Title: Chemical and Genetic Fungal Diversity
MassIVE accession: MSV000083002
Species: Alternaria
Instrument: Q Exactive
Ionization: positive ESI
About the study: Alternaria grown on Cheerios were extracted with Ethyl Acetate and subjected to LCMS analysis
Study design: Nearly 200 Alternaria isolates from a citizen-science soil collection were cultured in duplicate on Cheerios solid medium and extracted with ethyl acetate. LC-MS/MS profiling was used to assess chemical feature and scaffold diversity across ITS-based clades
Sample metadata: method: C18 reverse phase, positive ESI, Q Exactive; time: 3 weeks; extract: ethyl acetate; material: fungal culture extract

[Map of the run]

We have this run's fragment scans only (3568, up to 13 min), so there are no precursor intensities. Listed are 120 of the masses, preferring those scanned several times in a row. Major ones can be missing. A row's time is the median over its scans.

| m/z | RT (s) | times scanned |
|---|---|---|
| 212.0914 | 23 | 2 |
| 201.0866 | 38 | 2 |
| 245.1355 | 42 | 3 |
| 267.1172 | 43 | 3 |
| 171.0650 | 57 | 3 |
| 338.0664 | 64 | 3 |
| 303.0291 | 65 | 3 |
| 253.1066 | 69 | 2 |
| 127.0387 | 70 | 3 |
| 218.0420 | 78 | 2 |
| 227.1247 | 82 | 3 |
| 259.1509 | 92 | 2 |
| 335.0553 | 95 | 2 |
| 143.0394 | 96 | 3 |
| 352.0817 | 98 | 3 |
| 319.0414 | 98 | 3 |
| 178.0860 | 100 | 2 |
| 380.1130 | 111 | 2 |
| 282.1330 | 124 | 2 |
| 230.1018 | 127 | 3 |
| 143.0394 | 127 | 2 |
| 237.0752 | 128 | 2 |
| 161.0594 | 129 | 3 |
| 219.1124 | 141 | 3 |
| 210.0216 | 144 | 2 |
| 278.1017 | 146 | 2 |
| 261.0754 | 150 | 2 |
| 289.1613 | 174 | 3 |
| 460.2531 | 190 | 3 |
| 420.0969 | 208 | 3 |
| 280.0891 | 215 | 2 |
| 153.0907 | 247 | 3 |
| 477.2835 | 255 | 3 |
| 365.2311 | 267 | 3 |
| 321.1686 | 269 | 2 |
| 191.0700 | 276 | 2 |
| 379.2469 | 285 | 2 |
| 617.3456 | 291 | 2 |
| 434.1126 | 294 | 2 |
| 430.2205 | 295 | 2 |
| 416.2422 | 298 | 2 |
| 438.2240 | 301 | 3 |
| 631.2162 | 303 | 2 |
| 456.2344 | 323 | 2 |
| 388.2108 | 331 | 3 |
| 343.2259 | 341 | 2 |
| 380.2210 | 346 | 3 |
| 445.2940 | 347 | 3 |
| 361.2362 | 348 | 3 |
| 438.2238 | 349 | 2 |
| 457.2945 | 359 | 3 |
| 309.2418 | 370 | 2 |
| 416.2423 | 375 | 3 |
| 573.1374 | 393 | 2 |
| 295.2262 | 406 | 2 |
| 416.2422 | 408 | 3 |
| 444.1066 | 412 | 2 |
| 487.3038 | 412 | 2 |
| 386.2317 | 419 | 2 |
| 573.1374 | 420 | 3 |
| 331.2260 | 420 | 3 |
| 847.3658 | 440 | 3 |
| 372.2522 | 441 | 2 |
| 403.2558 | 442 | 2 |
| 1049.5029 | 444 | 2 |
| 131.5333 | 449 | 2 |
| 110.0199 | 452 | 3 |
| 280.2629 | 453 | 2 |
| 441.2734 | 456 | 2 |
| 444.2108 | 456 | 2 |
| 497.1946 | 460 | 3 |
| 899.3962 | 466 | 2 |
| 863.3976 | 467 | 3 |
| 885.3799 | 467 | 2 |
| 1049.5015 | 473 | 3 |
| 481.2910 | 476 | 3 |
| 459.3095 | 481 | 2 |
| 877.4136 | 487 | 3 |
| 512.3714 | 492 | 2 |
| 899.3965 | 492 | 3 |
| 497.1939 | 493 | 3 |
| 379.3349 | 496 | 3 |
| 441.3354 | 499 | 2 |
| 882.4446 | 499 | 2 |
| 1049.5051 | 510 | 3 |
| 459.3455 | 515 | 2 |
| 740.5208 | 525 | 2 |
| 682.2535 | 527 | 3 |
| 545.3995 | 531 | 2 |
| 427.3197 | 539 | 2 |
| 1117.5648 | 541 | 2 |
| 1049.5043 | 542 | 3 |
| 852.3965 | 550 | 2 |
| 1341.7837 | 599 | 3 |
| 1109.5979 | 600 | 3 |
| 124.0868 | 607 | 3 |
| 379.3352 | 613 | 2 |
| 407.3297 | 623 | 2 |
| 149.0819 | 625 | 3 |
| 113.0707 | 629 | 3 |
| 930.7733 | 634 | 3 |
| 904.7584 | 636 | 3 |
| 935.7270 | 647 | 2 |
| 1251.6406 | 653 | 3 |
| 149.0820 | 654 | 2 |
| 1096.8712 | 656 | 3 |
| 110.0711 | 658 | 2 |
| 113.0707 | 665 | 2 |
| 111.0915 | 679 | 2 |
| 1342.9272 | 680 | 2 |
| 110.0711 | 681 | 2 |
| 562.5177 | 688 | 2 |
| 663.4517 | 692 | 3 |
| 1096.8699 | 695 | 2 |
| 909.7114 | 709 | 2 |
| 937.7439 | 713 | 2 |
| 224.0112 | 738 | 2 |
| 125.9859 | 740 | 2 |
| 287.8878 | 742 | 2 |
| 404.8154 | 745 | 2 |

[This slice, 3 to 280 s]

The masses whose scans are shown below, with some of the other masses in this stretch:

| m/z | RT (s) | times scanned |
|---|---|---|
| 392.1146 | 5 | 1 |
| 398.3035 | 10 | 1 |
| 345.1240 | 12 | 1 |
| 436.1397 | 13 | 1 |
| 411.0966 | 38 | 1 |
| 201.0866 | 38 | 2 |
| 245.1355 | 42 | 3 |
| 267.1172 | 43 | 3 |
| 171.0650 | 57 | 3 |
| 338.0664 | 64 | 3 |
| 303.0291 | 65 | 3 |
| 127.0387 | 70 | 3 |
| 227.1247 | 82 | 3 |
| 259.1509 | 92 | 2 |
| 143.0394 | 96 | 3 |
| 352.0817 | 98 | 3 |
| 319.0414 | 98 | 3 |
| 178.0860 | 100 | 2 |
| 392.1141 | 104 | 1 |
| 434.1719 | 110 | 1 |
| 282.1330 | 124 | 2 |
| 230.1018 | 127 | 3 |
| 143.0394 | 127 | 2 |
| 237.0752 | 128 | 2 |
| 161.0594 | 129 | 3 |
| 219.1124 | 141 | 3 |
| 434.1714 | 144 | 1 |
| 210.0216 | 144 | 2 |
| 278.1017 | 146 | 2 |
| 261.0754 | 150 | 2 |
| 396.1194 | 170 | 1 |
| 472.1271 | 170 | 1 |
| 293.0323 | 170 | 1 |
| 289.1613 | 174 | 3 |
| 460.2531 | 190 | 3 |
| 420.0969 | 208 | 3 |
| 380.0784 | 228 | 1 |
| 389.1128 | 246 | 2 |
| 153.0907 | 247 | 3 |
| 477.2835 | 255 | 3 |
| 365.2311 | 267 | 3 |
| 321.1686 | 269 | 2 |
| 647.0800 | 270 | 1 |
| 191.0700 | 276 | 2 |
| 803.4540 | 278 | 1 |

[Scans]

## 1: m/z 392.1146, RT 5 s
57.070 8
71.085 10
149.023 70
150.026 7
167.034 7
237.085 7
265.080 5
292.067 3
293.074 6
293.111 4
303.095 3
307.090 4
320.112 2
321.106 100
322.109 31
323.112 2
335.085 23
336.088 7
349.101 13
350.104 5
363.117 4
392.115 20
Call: Low-mass fragments fit 71.085 C5H11+, 57.070 C4H9+.

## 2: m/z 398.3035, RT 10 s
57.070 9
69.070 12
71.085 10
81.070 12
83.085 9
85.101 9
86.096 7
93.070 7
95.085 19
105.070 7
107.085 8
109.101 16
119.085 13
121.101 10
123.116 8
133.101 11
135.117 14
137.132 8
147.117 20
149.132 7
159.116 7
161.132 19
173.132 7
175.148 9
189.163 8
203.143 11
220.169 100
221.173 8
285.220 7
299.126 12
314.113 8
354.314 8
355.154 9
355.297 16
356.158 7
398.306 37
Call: Tentative composition C26H40NO2+. (p = 0.71).
Peaks: m/z 398.306 C26H40NO2+ precursor | m/z 354.314 C25H40N+ (loss of CO2) | m/z 220.169 C14H22NO+ (loss of C12H18O) | m/z 203.143 C14H19O+ (loss of C12H21NO) | m/z 189.163 C14H21+ | m/z 175.148 C13H19+ | m/z 173.132 C13H17+ | m/z 161.132 C12H17+ | m/z 159.116 C12H15+ | m/z 149.132 C11H17+ | m/z 147.117 C11H15+ | m/z 137.132 C10H17+ | m/z 135.117 C10H15+ | m/z 133.101 C10H13+ | m/z 123.116 C9H15+ | m/z 121.101 C9H13+ | m/z 119.085 C9H11+ | m/z 109.101 C8H13+ | m/z 107.085 C8H11+ | m/z 105.070 C8H9+ | m/z 95.085 C7H11+ | m/z 93.070 C7H9+ | m/z 86.096 C5H12N+ | m/z 85.101 C6H13+ | m/z 83.085 C6H11+ | m/z 81.070 C6H9+ | m/z 71.085 C5H11+ | m/z 69.070 C5H9+ | m/z 57.070 C4H9+

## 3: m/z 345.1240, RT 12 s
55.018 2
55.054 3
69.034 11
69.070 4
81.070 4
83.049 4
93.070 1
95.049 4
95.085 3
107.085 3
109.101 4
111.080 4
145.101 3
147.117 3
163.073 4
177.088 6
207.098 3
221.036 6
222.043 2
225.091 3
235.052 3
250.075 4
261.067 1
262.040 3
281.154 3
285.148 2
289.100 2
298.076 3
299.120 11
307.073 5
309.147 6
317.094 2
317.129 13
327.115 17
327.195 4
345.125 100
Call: Tentative composition C20H22ClO3+. (p = 0.81).
Peaks: m/z 345.125 C20H22ClO3+ precursor | m/z 327.115 C20H20ClO2+ (loss of H2O) | m/z 317.129 C19H22ClO2+ (loss of CO) | m/z 317.094 C18H18ClO3+ (loss of C2H4) | m/z 309.147 C20H21O3+ (loss of HCl) | m/z 299.120 C19H20ClO+ (loss of CH2O2) | m/z 285.148 C18H21O3+ (loss of C2HCl) | m/z 281.154 C19H21O2+ (loss of CHClO) | m/z 261.067 C15H14ClO2+ (loss of C5H8O) | m/z 250.075 C14H15ClO2+• | m/z 235.052 C13H12ClO2+ (loss of C7H10O) | m/z 225.091 C15H13O2+ (loss of C5H9ClO) | m/z 222.043 C12H11ClO2+• | m/z 221.036 C12H10ClO2+ (loss of C8H12O) | m/z 147.117 C11H15+ (loss of C9H7ClO3) | m/z 145.101 C11H13+ | m/z 111.080 C7H11O+ | m/z 109.101 C8H13+ | m/z 107.085 C8H11+ | m/z 95.085 C7H11+ | m/z 95.049 C6H7O+ | m/z 93.070 C7H9+ | m/z 83.049 C5H7O+ | m/z 81.070 C6H9+ | m/z 69.070 C5H9+ | m/z 69.034 C4H5O+ | m/z 55.054 C4H7+ | m/z 55.018 C3H3O+

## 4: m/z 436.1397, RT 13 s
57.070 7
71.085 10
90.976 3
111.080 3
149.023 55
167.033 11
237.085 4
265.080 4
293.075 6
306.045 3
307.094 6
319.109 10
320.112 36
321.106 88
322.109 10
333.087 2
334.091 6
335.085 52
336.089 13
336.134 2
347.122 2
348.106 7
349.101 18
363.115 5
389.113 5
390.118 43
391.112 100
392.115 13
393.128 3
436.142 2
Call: Low-mass fragments fit 71.085 C5H11+, 57.070 C4H9+.

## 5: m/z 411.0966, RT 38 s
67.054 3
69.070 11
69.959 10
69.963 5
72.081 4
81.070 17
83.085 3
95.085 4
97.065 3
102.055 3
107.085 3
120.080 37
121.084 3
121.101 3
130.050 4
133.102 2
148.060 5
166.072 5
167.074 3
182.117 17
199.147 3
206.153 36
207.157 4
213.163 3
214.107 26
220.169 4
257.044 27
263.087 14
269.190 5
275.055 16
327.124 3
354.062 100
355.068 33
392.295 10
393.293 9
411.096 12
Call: Low-mass fragments fit 166.072 C6H8N5O+, 120.080 C8H10N+, 81.070 C6H9+, 69.070 C5H9+. Possible markers: 120.080 (phenylalanine immonium).

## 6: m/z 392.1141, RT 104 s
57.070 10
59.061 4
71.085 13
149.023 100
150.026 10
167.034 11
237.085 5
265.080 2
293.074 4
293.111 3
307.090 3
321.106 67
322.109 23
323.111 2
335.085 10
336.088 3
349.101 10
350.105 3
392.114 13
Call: Low-mass fragments fit 71.085 C5H11+, 57.070 C4H9+.

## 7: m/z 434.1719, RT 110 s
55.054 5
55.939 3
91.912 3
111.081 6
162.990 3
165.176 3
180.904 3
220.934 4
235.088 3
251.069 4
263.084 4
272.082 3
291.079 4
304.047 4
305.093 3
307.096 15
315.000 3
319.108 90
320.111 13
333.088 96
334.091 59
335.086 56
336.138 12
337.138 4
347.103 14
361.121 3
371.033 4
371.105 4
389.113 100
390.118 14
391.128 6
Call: Losses from the precursor: C2H7N to 389.113. Low-mass fragments fit 111.081 C7H11O+, 55.054 C4H7+.

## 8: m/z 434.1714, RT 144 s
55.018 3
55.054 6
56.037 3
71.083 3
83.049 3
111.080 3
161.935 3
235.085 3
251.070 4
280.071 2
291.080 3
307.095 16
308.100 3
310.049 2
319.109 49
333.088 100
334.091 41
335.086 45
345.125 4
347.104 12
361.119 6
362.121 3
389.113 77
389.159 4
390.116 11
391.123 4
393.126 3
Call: Losses from the precursor: C2H7N to 389.113. Low-mass fragments fit 55.054 C4H7+. Tentative formulas, best first: C22H29NO6P+ 0.13.

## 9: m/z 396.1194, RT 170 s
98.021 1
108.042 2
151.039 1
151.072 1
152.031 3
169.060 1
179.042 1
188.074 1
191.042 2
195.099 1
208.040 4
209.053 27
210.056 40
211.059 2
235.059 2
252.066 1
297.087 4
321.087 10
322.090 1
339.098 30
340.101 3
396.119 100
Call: Tentative composition C15H23N3NaO6S+. (p = 0.79).
Peaks: m/z 396.119 C15H23N3NaO6S+ precursor | m/z 339.098 C13H20N2NaO5S+ (loss of C2H3NO) | m/z 321.087 C13H18N2NaO4S+ (loss of C2H5NO2) | m/z 297.087 C11H18N2NaO4S+ (loss of C4H5NO2) | m/z 235.059 C12H11O5+ | m/z 209.053 C7H10N2NaO4+ (loss of C8H13NO2S) | m/z 191.042 C7H8N2NaO3+ | m/z 152.031 C5H7NNaO3+ | m/z 108.042 C4H7NNaO+

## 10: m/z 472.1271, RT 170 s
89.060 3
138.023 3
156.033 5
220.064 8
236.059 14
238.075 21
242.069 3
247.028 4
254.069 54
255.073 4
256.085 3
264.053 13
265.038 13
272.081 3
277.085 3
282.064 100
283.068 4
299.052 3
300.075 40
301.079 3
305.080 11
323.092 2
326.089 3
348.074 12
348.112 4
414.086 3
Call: No confident match or formula.

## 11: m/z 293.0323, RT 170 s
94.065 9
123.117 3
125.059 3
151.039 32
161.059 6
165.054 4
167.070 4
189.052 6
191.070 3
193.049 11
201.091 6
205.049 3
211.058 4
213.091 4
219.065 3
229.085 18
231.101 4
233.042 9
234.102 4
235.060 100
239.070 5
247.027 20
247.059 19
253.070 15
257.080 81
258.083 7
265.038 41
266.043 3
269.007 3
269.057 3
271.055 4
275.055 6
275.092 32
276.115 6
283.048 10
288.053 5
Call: Losses from the precursor: CO to 265.038, CH2O2 to 247.027.

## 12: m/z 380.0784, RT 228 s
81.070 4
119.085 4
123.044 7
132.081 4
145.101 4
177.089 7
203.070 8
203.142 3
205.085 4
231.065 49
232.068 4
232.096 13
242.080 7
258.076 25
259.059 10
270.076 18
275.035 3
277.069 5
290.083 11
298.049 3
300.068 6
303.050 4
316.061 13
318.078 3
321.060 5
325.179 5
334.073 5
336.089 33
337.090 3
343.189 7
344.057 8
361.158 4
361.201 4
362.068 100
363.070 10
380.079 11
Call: Losses from the precursor: H2O to 362.068, CO2 to 336.089. Tentative formulas, best first: C17H18NO7S+ 0.81. If right, neutral C17H17NO7S, [M+H]+. Under C17H18NO7S+: fragment formulas: 362.068 C17H16NO6S+, 344.057 C17H14NO5S+, 336.089 C16H18NO5S+, 334.073 C16H16NO5S+, 300.068 C16H14NO3S+, 290.083 C15H16NO3S+, 277.069 C14H13O6+, 270.076 C15H12NO4+, 259.059 C14H11O5+, 258.076 C14H12NO4+, 242.080 C14H12NO3+, 232.096 C13H14NO3+, 231.065 C13H11O4+, 205.085 C12H13O3+, 203.070 C12H11O3+, 123.044 C7H7O2+.

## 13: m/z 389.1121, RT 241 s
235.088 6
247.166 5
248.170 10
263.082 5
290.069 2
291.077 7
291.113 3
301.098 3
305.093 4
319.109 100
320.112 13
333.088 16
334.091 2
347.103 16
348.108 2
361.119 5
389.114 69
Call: Reads as metal adduct ion. (p = 0.74)

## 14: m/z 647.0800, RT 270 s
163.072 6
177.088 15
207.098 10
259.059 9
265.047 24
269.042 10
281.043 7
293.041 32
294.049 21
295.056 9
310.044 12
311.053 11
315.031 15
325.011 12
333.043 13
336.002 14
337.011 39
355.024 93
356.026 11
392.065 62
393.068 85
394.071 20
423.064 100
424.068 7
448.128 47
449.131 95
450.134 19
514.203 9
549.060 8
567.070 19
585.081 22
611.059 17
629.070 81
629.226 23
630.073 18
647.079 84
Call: Losses from the precursor: H2O to 629.070, 2 H2O to 611.059.

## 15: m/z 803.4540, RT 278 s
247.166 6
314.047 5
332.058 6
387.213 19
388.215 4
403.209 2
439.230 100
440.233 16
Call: Tentative composition C42H68NaO13+. This ion alone may not settle the call. (p = 0.50).
Peaks: m/z 439.230 C21H36NaO8+ | m/z 387.213 C21H32NaO5+ | m/z 247.166 C14H24NaO2+

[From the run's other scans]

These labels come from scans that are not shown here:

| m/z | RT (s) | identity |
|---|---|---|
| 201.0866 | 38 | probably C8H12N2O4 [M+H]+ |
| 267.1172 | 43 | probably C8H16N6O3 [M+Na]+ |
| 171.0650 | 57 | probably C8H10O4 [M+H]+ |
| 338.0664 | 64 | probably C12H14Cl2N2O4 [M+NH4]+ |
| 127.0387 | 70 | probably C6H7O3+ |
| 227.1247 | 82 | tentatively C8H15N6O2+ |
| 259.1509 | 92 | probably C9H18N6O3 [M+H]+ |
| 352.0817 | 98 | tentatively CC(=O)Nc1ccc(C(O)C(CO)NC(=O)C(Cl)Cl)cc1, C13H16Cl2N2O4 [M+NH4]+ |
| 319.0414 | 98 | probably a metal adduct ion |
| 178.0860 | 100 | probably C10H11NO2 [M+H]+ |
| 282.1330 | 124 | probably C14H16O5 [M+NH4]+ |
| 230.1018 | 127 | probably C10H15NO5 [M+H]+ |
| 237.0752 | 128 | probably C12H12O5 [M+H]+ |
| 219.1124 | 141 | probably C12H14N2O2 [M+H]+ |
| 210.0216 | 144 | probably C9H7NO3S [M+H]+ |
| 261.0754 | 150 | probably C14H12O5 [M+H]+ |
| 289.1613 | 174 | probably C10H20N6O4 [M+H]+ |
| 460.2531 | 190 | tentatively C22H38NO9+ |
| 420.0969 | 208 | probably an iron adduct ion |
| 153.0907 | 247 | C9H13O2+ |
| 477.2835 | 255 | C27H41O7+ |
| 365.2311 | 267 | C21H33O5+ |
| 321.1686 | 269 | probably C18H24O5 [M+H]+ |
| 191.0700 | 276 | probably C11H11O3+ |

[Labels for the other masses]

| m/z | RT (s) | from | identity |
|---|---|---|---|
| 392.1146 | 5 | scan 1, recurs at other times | no label (perhaps background, or a peak's tail) |
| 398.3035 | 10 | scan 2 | tentatively C26H40NO2+ |
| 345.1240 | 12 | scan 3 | tentatively C20H22ClO3+ |
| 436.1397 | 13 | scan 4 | no label |
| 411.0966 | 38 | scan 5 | no label |
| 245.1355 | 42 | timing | probably [M+H]+ of the molecule that gives 267.1172 (C8H16N6O3) |
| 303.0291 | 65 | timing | probably [M+H-H2O]+ of the molecule that gives 338.0664 (C12H14Cl2N2O4) |
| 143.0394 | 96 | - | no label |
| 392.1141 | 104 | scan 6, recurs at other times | no label (perhaps background, or a peak's tail) |
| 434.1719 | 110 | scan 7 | no label |
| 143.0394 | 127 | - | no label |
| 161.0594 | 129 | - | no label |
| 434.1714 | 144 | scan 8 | no label |
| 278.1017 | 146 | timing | probably [M+NH4]+ of the molecule that gives 261.0754 (C14H12O5) |
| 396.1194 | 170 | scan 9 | tentatively C15H23N3NaO6S+ |
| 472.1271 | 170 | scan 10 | no label |
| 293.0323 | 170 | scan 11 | no label |
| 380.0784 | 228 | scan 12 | no label |
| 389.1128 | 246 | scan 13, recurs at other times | probably a metal adduct ion (perhaps background, or a peak's tail) |
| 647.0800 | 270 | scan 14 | no label |
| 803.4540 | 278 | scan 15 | tentatively C42H68NaO13+ |

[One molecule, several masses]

- At 43 s, 2 masses probably come from one molecule, C8H16N6O3: 267.1172 [M+Na]+ and 245.1355 [M+H]+.
- At 64 s, 2 masses probably come from one molecule, C12H14Cl2N2O4: 338.0664 [M+NH4]+ and 303.0291 [M+H-H2O]+.
- At 150 s, 2 masses probably come from one molecule, C14H12O5: 261.0754 [M+H]+ and 278.1017 [M+NH4]+.